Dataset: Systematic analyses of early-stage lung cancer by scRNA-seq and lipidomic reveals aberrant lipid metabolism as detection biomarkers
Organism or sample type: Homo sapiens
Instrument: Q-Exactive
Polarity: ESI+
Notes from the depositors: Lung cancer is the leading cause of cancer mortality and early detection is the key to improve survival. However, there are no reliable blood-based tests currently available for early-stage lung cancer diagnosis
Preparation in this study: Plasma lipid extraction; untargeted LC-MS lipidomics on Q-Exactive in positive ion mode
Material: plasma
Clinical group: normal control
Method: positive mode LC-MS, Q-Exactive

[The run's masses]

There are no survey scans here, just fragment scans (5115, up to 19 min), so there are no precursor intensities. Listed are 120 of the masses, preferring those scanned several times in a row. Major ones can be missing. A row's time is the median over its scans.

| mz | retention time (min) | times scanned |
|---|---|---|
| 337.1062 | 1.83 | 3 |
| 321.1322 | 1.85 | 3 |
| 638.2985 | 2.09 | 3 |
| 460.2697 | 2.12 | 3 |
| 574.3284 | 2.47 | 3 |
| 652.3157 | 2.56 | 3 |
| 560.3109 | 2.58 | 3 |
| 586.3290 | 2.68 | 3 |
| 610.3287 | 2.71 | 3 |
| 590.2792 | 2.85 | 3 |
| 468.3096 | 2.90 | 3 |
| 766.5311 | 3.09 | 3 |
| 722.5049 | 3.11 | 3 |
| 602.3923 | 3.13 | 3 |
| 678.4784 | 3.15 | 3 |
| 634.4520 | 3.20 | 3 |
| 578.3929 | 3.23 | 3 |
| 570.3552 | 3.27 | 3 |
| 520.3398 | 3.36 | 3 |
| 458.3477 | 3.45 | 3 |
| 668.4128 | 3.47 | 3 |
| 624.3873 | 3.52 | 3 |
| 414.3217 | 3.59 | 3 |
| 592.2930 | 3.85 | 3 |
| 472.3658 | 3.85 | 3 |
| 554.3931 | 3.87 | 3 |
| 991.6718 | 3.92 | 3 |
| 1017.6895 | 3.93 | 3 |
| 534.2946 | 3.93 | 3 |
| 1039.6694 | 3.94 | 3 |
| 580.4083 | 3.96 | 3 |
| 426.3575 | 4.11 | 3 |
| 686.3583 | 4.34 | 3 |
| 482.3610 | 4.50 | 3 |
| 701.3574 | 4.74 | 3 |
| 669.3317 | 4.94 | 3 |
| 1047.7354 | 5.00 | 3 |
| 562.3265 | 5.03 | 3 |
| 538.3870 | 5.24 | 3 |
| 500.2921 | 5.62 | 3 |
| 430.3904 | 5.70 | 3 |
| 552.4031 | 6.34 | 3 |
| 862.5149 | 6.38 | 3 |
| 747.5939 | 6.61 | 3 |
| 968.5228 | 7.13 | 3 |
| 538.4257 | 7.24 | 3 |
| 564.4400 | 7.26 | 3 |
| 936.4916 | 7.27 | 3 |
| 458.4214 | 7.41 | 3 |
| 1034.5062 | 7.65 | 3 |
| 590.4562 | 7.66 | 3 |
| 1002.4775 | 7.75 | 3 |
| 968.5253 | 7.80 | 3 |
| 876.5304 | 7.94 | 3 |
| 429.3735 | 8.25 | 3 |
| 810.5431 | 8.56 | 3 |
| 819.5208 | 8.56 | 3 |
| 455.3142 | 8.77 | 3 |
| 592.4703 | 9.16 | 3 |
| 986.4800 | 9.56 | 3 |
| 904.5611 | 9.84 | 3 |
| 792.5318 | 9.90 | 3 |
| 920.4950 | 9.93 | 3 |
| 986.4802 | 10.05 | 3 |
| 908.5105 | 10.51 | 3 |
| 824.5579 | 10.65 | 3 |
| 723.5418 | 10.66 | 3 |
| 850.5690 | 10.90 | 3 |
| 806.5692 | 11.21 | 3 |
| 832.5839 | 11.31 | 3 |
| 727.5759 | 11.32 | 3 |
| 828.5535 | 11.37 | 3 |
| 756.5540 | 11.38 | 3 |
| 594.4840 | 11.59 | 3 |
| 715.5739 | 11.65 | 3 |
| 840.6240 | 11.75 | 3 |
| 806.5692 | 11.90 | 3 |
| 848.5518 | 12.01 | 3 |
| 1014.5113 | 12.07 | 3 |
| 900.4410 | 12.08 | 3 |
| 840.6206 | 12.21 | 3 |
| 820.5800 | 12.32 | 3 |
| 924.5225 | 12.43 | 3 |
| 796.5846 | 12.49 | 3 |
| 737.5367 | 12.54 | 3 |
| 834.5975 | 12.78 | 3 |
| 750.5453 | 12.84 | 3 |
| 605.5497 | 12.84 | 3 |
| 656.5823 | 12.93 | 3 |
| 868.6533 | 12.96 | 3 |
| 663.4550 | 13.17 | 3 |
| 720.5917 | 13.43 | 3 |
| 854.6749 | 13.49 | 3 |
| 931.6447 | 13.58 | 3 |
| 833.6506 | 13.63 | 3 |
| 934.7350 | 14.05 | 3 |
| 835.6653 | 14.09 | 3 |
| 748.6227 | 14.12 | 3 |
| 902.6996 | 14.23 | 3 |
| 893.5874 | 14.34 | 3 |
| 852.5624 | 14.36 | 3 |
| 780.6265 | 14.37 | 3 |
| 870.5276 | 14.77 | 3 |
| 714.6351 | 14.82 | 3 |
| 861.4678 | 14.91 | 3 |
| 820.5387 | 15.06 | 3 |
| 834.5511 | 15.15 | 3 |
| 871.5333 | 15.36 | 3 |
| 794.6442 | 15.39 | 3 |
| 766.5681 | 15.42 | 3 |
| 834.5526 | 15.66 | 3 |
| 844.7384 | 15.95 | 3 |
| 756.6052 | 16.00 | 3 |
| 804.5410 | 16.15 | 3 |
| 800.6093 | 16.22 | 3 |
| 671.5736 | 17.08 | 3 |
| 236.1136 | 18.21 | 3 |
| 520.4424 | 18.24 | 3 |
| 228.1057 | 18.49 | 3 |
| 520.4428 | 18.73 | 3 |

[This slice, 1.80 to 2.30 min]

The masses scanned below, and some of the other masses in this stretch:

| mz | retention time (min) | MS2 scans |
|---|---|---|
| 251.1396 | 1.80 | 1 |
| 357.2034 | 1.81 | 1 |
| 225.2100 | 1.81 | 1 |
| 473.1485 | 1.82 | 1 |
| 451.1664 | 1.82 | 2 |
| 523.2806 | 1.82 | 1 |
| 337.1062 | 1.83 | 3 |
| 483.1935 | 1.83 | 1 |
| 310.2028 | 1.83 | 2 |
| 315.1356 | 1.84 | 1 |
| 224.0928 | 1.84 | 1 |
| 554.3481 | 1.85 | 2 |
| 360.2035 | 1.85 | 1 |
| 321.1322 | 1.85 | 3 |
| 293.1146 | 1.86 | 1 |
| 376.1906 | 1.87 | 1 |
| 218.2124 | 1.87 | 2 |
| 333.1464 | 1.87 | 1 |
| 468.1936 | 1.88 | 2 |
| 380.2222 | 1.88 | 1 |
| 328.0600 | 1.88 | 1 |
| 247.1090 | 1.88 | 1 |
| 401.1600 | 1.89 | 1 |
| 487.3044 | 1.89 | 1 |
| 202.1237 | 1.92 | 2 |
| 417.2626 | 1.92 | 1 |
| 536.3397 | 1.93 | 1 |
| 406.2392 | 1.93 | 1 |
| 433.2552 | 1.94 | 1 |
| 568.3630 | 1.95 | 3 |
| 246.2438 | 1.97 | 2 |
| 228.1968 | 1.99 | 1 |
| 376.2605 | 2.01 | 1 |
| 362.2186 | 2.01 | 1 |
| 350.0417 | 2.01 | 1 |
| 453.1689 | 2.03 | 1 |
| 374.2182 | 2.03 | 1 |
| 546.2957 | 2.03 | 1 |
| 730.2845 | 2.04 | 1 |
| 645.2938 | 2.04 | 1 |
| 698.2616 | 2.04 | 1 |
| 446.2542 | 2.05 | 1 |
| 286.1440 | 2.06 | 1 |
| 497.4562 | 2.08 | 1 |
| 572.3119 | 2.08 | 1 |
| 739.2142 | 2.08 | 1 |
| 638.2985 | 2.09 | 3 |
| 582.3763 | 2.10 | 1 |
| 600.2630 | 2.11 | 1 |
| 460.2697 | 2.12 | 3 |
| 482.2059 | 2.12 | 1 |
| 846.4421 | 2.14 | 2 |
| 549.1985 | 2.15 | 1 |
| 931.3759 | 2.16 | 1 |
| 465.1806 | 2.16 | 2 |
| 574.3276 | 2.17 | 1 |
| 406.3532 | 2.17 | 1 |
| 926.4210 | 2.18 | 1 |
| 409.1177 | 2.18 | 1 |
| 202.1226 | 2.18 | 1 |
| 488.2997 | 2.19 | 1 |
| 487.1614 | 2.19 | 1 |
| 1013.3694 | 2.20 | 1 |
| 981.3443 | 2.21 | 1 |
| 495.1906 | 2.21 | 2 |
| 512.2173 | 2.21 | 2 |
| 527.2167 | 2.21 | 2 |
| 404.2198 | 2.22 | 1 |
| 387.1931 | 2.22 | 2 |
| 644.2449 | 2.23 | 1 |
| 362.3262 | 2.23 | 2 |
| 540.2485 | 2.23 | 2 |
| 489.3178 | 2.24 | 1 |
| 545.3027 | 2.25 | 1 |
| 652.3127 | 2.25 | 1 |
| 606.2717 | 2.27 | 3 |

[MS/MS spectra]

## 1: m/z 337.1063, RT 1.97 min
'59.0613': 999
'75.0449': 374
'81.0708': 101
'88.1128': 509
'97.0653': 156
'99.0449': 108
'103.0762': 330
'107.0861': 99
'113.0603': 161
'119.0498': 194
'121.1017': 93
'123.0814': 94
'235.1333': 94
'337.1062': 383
Tentative composition C18H18NaO5+. The call may need more than this one scan.

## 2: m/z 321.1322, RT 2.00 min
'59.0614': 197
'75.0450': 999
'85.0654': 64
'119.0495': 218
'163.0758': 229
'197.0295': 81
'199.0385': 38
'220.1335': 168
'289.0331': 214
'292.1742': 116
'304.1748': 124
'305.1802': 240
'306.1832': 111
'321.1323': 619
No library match. No formula scored well. Small ions: 75.0450 C3H7O2+, 59.0614 C2H7N2+.

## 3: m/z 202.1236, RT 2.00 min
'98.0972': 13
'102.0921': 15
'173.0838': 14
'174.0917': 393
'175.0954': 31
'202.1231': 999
Tentatively 6-ethoxy-2,4-dimethylquinoline, CCOc1ccc2nc(C)cc(C)c2c1 (C13H15NO, [M+H]+). Confidence 0.66.
Peak assignments:
- 202.1231 = precursor
- 174.0917 = C11H12NO+ (loss of C2H4)
Ranked candidates for C13H15NO [M+H]+:
- 6-ethoxy-2,4-dimethylquinoline, CCOc1ccc2nc(C)cc(C)c2c1: 66%
- none of these: 34%

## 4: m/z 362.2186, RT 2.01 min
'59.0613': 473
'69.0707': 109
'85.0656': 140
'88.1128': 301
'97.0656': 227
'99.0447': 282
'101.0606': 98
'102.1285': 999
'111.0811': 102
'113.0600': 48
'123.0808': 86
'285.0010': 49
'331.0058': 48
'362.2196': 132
Tentative composition C17H32NO7+. This scan alone may not settle the call. Confidence 0.83.
Peak assignments:
- 362.2196 = precursor
- 123.0808 = C8H11O+
- 113.0600 = C6H9O2+
- 111.0811 = C7H11O+
- 101.0606 = C5H9O2+
- 99.0447 = C5H7O2+
- 97.0656 = C6H9O+
- 85.0656 = C5H9O+
- 69.0707 = C5H9+

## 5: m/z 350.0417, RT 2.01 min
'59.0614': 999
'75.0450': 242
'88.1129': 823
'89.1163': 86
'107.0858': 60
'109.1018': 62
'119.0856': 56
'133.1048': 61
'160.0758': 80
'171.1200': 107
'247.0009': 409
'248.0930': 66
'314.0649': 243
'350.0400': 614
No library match. No formula scored well. Precursor loses HCl to 314.0649. Small ions: 109.1018 C8H13+, 107.0858 C8H11+, 88.1129 C5H14N+, 75.0450 C3H7O2+, 59.0614 C2H7N2+.

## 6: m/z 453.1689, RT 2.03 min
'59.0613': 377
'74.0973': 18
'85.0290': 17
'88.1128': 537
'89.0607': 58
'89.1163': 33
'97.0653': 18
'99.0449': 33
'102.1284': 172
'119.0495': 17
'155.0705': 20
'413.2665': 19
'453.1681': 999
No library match. No formula scored well. Small ions: 102.1284 C6H16N+, 89.0607 C4H9O2+, 88.1128 C5H14N+, 59.0613 C2H7N2+.

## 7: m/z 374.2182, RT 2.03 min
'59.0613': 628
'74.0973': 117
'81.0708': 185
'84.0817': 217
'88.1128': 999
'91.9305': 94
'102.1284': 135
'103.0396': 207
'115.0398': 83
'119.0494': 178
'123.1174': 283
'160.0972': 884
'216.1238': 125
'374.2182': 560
Tentative composition C18H32NO7+. The call may need more than this one scan. Confidence 0.61.
Peak assignments:
- 374.2182 = precursor
- 216.1238 = C10H18NO4+
- 160.0972 = C7H14NO3+
- 123.1174 = C9H15+
- 119.0494 = C8H7O+
- 115.0398 = C5H7O3+
- 103.0396 = C4H7O3+
- 81.0708 = C6H9+

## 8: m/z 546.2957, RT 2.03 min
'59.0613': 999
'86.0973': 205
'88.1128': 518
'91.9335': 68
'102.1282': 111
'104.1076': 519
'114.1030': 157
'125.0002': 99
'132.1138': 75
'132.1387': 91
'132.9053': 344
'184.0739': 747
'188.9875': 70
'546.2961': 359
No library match. No formula scored well. Small ions: 132.1387 C7H18NO+, 132.1138 C5H14N3O+, 104.1076 C5H14NO+, 102.1282 C6H16N+, 88.1128 C5H14N+, 86.0973 C5H12N+, 59.0613 C2H7N2+.

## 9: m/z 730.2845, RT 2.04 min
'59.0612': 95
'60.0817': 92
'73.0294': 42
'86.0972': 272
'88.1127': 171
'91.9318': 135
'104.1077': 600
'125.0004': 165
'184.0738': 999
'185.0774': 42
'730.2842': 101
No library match. No formula scored well. Small ions: 104.1077 C5H14NO+, 88.1127 C5H14N+, 86.0972 C5H12N+, 60.0817 C3H10N+, 59.0612 C2H7N2+.

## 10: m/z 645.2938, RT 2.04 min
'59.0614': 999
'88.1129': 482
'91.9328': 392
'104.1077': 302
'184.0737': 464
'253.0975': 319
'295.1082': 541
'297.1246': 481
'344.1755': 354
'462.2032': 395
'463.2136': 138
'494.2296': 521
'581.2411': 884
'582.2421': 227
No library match. No formula scored well. Small ions: 104.1077 C5H14NO+, 88.1129 C5H14N+, 59.0614 C2H7N2+.

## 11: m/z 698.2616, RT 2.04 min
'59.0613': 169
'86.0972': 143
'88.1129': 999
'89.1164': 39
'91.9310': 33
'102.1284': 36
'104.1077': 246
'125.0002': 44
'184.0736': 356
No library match. No formula scored well. Small ions: 104.1077 C5H14NO+, 88.1129 C5H14N+, 86.0972 C5H12N+, 59.0613 C2H7N2+.

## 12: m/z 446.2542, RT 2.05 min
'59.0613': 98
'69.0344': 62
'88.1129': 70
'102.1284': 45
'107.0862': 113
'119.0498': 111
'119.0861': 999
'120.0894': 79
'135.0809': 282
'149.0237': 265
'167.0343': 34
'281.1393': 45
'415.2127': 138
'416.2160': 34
C25H36NO6+; most likely C25H32O6 as [M+NH4]+. No structure assigned. This scan alone may not settle the call. Confidence 0.83.
Peak assignments:
- 415.2127 = C24H31O6+ (loss of CH5N)
- 281.1393 = C15H21O5+
- 149.0237 = C8H5O3+
- 135.0809 = C9H11O+
- 119.0861 = C9H11+
- 119.0498 = C8H7O+
- 107.0862 = C8H11+
- 69.0344 = C4H5O+
Ranked candidates for C25H32O6 [M+NH4]+:
- Cc1ccc(C2OC(C(O)CO)C3OC(c4ccc(C)c(C)c4)OC(C)C3O2)cc1C: 12%
- Cc1ccc(C2OC3COC(c4ccc(C(C)C)cc4)OC3C(C(O)CO)O2)cc1C: 8%
- Cc1ccc(C2OCC3OC(c4ccc(C(C)C)cc4)OC(C(O)CO)C3O2)cc1C: 5%
- none of these: 75%

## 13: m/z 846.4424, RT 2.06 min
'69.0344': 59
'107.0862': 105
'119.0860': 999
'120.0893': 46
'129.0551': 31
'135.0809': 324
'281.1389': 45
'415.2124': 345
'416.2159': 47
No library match. No formula scored well. Small ions: 119.0860 C9H11+, 107.0862 C8H11+, 69.0344 C4H5O+.

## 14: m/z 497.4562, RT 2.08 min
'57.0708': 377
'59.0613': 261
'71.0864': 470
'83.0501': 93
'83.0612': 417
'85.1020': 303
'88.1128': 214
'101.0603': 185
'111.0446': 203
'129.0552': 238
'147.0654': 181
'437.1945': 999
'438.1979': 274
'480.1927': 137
Tentative composition C31H61O4+. Much of the strong signal is not assigned to this ion.

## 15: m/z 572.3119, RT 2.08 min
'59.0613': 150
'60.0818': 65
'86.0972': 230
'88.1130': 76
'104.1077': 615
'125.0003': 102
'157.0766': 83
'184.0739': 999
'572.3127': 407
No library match. No formula scored well. Small ions: 157.0766 C10H9N2+, 104.1077 C5H14NO+, 88.1130 C5H14N+, 86.0972 C5H12N+, 60.0818 C3H10N+, 59.0613 C2H7N2+.

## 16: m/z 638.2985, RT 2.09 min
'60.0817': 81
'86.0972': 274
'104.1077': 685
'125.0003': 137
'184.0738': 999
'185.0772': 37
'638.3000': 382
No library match. No formula scored well. Small ions: 104.1077 C5H14NO+, 86.0972 C5H12N+, 60.0817 C3H10N+.

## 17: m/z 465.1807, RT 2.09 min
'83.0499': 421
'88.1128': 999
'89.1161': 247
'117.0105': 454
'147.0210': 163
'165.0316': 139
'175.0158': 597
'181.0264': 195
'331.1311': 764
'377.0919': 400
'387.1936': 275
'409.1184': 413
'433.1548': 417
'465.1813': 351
Tentative composition C20H35O8P2+. Another ion of the same compound would help confirm this. Confidence 0.67.
Peak assignments:
- 465.1813 = precursor
- 433.1548 = C19H31O7P2+ (loss of CH4O)
- 409.1184 = C16H27O8P2+ (loss of C4H8)
- 377.0919 = C15H23O7P2+ (loss of C5H12O)
- 181.0264 = C5H10O5P+
- 175.0158 = C6H8O4P+
- 165.0316 = C5H10O4P+
- 147.0210 = C5H8O3P+
- 83.0499 = C5H7O+

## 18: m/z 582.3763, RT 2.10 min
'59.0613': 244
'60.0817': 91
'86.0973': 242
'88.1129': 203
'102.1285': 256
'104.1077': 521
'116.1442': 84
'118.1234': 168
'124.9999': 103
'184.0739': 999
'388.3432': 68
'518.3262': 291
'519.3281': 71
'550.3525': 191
Tentatively the lipid PC 20:0;O (C28H56NO9P, [M+H]+). Confidence 0.69.
Peak assignments:
- 550.3525 = C27H53NO8P+ (loss of CH4O)
- 518.3262 = C26H49NO7P+
- 388.3432 = C22H46NO4+
- 124.9999 = C2H6O4P+
- 118.1234 = C6H16NO+
- 116.1442 = C7H18N+
- 104.1077 = C5H14NO+
- 102.1285 = C6H16N+
- 88.1129 = C5H14N+
- 86.0973 = C5H12N+
- 60.0817 = C3H10N+

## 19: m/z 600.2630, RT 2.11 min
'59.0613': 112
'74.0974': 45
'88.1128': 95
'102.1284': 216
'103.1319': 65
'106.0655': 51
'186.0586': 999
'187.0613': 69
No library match. No formula scored well. Small ions: 106.0655 C7H8N+, 102.1284 C6H16N+, 88.1128 C5H14N+, 59.0613 C2H7N2+.

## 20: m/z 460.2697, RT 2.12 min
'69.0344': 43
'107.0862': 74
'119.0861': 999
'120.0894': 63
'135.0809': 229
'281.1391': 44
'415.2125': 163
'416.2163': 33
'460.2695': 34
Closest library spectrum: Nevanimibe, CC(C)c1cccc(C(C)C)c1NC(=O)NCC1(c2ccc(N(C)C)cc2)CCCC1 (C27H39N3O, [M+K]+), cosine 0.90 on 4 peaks; too weak to name it. Tentative formulas, best first: C26H38NO6+ 0.64. If C26H38NO6+: fragment formulas: 415.2125 C24H31O6+, 281.1391 C15H21O5+, 135.0809 C9H11O+, 119.0861 C9H11+, 107.0862 C8H11+, 69.0344 C4H5O+. Precursor loses C2H7N to 415.2125.

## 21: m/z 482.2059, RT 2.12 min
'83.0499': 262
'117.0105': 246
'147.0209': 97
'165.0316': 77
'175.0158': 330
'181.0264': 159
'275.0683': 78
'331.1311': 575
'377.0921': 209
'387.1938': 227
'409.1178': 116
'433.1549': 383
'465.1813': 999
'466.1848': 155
Tentative composition C20H38NO8P2+. Confidence 0.72.
Peak assignments:
- 465.1813 = C20H35O8P2+ (loss of NH3)
- 433.1549 = C19H31O7P2+
- 409.1178 = C16H27O8P2+ (loss of C4H11N)
- 181.0264 = C5H10O5P+
- 175.0158 = C6H8O4P+
- 165.0316 = C5H10O4P+
- 147.0209 = C5H8O3P+
- 83.0499 = C5H7O+

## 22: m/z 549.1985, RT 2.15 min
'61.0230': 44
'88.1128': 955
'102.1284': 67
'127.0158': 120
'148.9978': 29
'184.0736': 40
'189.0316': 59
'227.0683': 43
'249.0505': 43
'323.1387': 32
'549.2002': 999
Tentative composition C22H40NaO10P2+. Another ion of the same compound would help confirm this.

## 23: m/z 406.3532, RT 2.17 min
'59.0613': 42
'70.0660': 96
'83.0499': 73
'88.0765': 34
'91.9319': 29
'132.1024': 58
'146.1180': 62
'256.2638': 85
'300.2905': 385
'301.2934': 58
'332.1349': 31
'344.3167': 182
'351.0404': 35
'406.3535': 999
Tentatively CCCCCCCCCCCCN(CCOCCO)CCOCCOCCO or a related isomer (C22H47NO5, [M+H]+). Confidence 0.68. Likely class: Organonitrogen compounds.
Peak assignments:
- 406.3535 = precursor
- 344.3167 = C20H42NO3+ (loss of C2H6O2)
- 300.2905 = C18H38NO2+
- 256.2638 = C16H34NO+
- 146.1180 = C7H16NO2+
- 132.1024 = C6H14NO2+
- 88.0765 = C4H10NO+
- 83.0499 = C5H7O+
- 70.0660 = C4H8N+

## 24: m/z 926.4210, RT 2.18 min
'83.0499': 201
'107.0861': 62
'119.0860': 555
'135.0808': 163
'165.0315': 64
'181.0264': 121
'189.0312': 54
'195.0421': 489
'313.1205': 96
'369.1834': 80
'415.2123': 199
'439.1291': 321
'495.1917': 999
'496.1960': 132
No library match. No formula scored well. Small ions: 119.0860 C9H11+, 107.0861 C8H11+.

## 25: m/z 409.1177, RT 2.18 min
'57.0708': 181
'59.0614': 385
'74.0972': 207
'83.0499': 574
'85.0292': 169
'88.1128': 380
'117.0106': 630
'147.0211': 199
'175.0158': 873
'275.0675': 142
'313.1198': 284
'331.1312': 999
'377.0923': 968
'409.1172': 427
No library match. Tentative formulas, best first: C20H18ClN6O2+ 0.10. Precursor loses CH4O to 377.0923. Small ions: 88.1128 C5H14N+, 85.0292 C4H5O2+, 74.0972 C4H12N+, 59.0614 C2H7N2+, 57.0708 C4H9+.

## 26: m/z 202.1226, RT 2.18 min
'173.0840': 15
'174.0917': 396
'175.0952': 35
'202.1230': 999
Tentatively 6-ethoxy-2,4-dimethylquinoline, CCOc1ccc2nc(C)cc(C)c2c1 (C13H15NO, [M+H]+). Confidence 0.67. Likely class: Quinolines and derivatives.
Peak assignments:
- 202.1230 = precursor
- 174.0917 = C11H12NO+ (loss of C2H4)
Ranked candidates for C13H15NO [M+H]+:
- 6-ethoxy-2,4-dimethylquinoline, CCOc1ccc2nc(C)cc(C)c2c1: 67%
- none of these: 33%

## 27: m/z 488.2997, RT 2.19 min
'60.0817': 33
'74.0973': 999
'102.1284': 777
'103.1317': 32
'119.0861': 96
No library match. No formula scored well. Small ions: 119.0861 C9H11+, 102.1284 C6H16N+, 74.0973 C4H12N+.

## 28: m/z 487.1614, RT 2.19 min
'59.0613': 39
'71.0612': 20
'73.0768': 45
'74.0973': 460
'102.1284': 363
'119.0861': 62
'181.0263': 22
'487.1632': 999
Tentative composition C20H34NaO8P2+. Another ion of the same compound would help confirm this.

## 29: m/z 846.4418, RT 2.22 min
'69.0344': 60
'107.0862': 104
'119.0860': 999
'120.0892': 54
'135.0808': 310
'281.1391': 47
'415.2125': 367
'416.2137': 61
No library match. No formula scored well. Small ions: 119.0860 C9H11+, 107.0862 C8H11+, 69.0344 C4H5O+.

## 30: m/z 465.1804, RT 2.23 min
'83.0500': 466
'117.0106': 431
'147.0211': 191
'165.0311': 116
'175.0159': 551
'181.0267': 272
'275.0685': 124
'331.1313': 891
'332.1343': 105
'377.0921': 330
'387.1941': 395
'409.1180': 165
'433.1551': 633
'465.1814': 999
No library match. Tentative formulas, best first: C20H35O8P2+ 0.41. Precursor loses CH4O to 433.1551, C4H8 to 409.1180.

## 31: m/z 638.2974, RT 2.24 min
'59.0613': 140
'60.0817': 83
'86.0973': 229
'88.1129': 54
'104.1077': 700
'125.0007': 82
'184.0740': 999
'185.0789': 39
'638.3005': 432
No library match. No formula scored well. Small ions: 104.1077 C5H14NO+, 88.1129 C5H14N+, 86.0973 C5H12N+, 60.0817 C3H10N+, 59.0613 C2H7N2+.

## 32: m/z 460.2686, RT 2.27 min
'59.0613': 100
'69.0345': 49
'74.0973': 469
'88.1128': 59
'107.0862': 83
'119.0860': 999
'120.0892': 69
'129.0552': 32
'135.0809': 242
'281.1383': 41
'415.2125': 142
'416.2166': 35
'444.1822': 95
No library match. No formula scored well. Precursor loses C2H7N to 415.2125. Small ions: 119.0860 C9H11+, 107.0862 C8H11+, 88.1128 C5H14N+, 74.0973 C4H12N+, 59.0613 C2H7N2+.

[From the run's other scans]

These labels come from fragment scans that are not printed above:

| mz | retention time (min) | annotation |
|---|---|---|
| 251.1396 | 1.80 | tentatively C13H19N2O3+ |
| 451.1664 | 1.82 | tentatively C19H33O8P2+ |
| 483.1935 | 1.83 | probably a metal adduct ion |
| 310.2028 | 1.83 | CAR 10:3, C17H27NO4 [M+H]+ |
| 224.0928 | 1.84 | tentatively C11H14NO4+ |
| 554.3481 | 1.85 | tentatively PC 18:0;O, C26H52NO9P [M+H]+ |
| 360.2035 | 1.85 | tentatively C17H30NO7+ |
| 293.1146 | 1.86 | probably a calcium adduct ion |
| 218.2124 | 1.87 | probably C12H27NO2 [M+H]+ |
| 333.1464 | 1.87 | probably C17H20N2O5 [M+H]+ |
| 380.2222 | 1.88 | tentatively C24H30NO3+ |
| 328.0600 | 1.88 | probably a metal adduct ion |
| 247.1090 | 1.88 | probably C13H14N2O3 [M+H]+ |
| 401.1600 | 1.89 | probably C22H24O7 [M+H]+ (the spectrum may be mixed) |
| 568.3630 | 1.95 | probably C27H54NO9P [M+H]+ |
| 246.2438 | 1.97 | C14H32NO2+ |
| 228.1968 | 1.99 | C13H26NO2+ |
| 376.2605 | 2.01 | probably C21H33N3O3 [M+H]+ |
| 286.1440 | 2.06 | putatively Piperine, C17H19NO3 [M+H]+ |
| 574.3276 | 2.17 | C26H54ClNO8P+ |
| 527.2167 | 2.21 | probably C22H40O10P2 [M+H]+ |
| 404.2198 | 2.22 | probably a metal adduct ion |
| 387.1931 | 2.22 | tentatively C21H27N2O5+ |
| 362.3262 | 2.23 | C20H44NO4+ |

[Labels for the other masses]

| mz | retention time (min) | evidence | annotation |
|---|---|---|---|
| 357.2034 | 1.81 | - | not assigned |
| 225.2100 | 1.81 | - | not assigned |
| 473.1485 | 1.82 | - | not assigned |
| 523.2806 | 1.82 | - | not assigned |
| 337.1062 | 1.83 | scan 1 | tentatively C18H18NaO5+ |
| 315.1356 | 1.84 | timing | probably [M+H-H2O]+ of the molecule that gives 333.1464 (C17H20N2O5) |
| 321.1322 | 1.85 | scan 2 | not assigned |
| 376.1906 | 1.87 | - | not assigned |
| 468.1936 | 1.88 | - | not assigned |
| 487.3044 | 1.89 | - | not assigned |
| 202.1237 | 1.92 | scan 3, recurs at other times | tentatively 6-ethoxy-2,4-dimethylquinoline, C13H15NO [M+H]+ (perhaps background, or a peak's tail) |
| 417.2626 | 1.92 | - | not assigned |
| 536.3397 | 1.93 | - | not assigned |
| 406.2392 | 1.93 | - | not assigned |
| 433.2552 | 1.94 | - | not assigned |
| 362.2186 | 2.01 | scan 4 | tentatively C17H32NO7+ |
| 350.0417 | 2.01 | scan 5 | not assigned |
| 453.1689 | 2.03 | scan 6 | not assigned |
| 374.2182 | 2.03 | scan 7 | tentatively C18H32NO7+ |
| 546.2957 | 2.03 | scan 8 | not assigned |
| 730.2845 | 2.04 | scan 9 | not assigned |
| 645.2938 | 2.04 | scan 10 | not assigned |
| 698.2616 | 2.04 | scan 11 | not assigned |
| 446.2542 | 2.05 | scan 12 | probably C25H32O6 [M+NH4]+ |
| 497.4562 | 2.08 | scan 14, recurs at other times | tentatively C31H61O4+ (the spectrum may be mixed) (perhaps background, or a peak's tail) |
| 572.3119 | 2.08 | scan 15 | not assigned |
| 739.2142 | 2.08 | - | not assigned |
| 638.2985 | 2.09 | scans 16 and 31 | not assigned |
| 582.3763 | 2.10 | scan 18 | tentatively PC 20:0;O, C28H56NO9P [M+H]+ |
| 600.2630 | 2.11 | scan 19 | not assigned |
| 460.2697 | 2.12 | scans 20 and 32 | not assigned |
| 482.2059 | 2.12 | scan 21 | tentatively C20H38NO8P2+ |
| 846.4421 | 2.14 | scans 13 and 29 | not assigned |
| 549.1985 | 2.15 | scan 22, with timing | probably [M+Na]+ of the molecule that gives 527.2167 (C22H40O10P2) |
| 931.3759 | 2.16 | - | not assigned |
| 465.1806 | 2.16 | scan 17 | tentatively C20H35O8P2+ |
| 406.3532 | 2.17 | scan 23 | tentatively CCCCCCCCCCCCN(CCOCCO)CCOCCOCCO or an isomer, C22H47NO5 [M+H]+, usually a lab contaminant |
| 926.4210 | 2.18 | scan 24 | not assigned |
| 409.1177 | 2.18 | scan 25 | not assigned |
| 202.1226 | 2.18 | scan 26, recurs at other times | tentatively 6-ethoxy-2,4-dimethylquinoline, C13H15NO [M+H]+ (perhaps background, or a peak's tail) |
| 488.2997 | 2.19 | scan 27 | not assigned |
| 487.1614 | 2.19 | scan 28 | tentatively C20H34NaO8P2+ |
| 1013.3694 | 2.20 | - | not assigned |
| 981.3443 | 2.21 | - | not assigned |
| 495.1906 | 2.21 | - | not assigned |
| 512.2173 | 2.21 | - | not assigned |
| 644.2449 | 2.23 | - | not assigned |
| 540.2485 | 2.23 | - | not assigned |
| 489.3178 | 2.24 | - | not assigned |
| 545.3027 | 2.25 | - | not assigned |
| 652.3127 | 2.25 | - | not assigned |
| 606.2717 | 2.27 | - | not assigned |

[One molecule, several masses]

- At 1.87 min, 2 masses probably come from one molecule, C17H20N2O5: 333.1464 [M+H]+ and 315.1356 [M+H-H2O]+.
- At 2.21 min, 2 masses probably come from one molecule, C22H40O10P2: 527.2167 [M+H]+ and 549.1985 [M+Na]+.